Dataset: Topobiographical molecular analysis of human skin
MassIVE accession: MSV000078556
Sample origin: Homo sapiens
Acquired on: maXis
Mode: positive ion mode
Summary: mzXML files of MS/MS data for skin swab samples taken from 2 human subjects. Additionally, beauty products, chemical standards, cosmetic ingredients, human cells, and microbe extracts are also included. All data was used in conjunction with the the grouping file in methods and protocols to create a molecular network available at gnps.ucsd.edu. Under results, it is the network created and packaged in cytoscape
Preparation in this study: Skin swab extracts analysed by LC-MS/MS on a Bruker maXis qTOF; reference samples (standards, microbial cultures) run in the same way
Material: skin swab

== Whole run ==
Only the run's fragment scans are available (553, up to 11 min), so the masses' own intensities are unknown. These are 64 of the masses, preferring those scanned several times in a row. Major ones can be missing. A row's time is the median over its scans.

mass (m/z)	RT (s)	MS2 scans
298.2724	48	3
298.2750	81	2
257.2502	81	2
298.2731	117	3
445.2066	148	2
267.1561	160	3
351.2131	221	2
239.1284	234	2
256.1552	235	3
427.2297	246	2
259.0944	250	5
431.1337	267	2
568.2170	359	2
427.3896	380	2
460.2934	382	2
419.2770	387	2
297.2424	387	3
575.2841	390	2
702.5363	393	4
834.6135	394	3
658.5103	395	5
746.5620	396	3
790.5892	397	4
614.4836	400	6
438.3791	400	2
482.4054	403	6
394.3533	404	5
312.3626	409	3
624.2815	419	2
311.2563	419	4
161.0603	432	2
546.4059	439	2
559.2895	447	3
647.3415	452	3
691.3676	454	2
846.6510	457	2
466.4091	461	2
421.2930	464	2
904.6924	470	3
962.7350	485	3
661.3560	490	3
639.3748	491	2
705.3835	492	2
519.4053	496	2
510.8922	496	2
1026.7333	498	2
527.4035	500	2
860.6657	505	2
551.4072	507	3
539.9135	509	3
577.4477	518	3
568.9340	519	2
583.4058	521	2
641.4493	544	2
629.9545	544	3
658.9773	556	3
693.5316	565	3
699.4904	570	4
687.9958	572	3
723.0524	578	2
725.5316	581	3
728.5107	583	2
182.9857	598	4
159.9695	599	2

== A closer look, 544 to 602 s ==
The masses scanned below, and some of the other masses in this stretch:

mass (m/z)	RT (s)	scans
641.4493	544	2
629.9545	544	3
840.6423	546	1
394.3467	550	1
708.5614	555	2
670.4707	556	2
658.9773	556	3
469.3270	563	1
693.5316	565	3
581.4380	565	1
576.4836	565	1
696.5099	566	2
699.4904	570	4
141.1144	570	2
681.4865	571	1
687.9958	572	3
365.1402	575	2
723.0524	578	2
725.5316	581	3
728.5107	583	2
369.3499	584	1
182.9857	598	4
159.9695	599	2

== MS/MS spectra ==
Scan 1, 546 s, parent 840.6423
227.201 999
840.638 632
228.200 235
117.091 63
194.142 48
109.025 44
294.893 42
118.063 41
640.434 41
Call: Likely CCCCCCCCCCCC(=O)OCCOCCOCCOCCOCCOCCOCCOCCOCCOCCOC(=O)CCCCCCCCCCC or a close isomer (C44H86O13, [M+NH4]+).
Peak formulas, by exact mass: 840.638 C44H90NO13+ precursor; 227.201 C14H27O2+; 117.091 C6H13O2+

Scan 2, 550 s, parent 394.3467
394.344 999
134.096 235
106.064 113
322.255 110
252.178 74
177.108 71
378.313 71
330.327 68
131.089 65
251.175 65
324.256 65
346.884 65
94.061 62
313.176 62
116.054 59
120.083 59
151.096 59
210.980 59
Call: Ion formula probably C28H44N+. A better scan would help confirm this.

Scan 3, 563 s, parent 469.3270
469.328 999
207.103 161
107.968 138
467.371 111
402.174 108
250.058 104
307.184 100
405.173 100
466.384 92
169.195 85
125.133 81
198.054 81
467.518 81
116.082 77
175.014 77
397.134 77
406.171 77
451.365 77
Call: Ion formula probably C28H46NaO4+. Another ion of the same compound would help confirm this.

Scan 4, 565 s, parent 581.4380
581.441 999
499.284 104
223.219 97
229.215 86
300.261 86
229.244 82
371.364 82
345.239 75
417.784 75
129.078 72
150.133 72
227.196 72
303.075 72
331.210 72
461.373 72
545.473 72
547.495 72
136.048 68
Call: Composition C32H62NaO7+; not identified further. Another ion of the same compound would help confirm this.

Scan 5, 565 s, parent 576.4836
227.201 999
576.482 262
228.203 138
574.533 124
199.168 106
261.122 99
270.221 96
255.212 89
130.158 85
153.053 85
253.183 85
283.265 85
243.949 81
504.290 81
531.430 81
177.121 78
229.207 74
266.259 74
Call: [M+NH4]+ of C32H62O7; a weak lead is CCCCCCCCCCCC(=O)OCCOCCOCCOCCOC(=O)CCCCCCCCCCC or something close to it. Class: Glycerolipids. A better scan would help confirm this.
Peak formulas, by exact mass: 576.482 C32H66NO7+ precursor; 270.221 C19H28N+; 255.212 C19H27+; 227.201 C14H27O2+; 199.168 C12H23O2+; 153.053 C8H9O3+

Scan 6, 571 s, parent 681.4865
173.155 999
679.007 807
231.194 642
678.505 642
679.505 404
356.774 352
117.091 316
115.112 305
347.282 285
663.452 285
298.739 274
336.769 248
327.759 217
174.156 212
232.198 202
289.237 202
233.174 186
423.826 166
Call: Ion formula probably C42H67NO4P+. The selected precursor is its M+1 isotope peak.

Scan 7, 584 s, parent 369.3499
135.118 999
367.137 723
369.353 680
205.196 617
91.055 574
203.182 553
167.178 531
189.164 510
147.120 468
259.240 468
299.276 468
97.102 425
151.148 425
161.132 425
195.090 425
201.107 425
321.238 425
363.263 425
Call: Ion formula probably C27H45+. A better scan would help confirm this.

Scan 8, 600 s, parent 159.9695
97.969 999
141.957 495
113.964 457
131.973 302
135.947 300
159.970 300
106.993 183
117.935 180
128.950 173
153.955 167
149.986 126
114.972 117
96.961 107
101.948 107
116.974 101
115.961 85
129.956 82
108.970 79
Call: Likely inorganic or metal-containing ion.

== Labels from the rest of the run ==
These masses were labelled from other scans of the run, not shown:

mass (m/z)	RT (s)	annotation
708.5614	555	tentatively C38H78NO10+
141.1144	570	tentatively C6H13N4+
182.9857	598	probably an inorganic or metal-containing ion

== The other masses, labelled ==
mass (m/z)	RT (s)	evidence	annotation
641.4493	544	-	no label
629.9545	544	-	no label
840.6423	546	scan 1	likely CCCCCCCCCCCC(=O)OCCOCCOCCOCCOCCOCCOCCOCCOCCOCCOC(=O)CCCCCCCCCCC or an isomer, C44H86O13 [M+NH4]+, usually a lab contaminant
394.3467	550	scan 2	tentatively C28H44N+
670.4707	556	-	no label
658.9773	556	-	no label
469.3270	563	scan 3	tentatively C28H46NaO4+
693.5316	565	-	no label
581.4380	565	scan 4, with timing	probably [M+Na]+ of the molecule that gives 576.4836 (C32H62O7), usually a lab contaminant
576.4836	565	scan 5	tentatively CCCCCCCCCCCC(=O)OCCOCCOCCOCCOC(=O)CCCCCCCCCCC or an isomer, C32H62O7 [M+NH4]+, usually a lab contaminant
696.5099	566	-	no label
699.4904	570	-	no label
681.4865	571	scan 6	perhaps an isotope peak of C42H67NO4P+
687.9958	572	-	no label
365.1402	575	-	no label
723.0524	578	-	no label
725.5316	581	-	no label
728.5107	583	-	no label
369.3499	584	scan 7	tentatively C27H45+
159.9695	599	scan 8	probably an inorganic or metal-containing ion

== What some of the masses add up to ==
- At 565 s, 2 masses probably come from one molecule, tentatively CCCCCCCCCCCC(=O)OCCOCCOCCOCCOC(=O)CCCCCCCCCCC or an isomer (C32H62O7), usually a lab contaminant: 576.4836 [M+NH4]+ and 581.4380 [M+Na]+.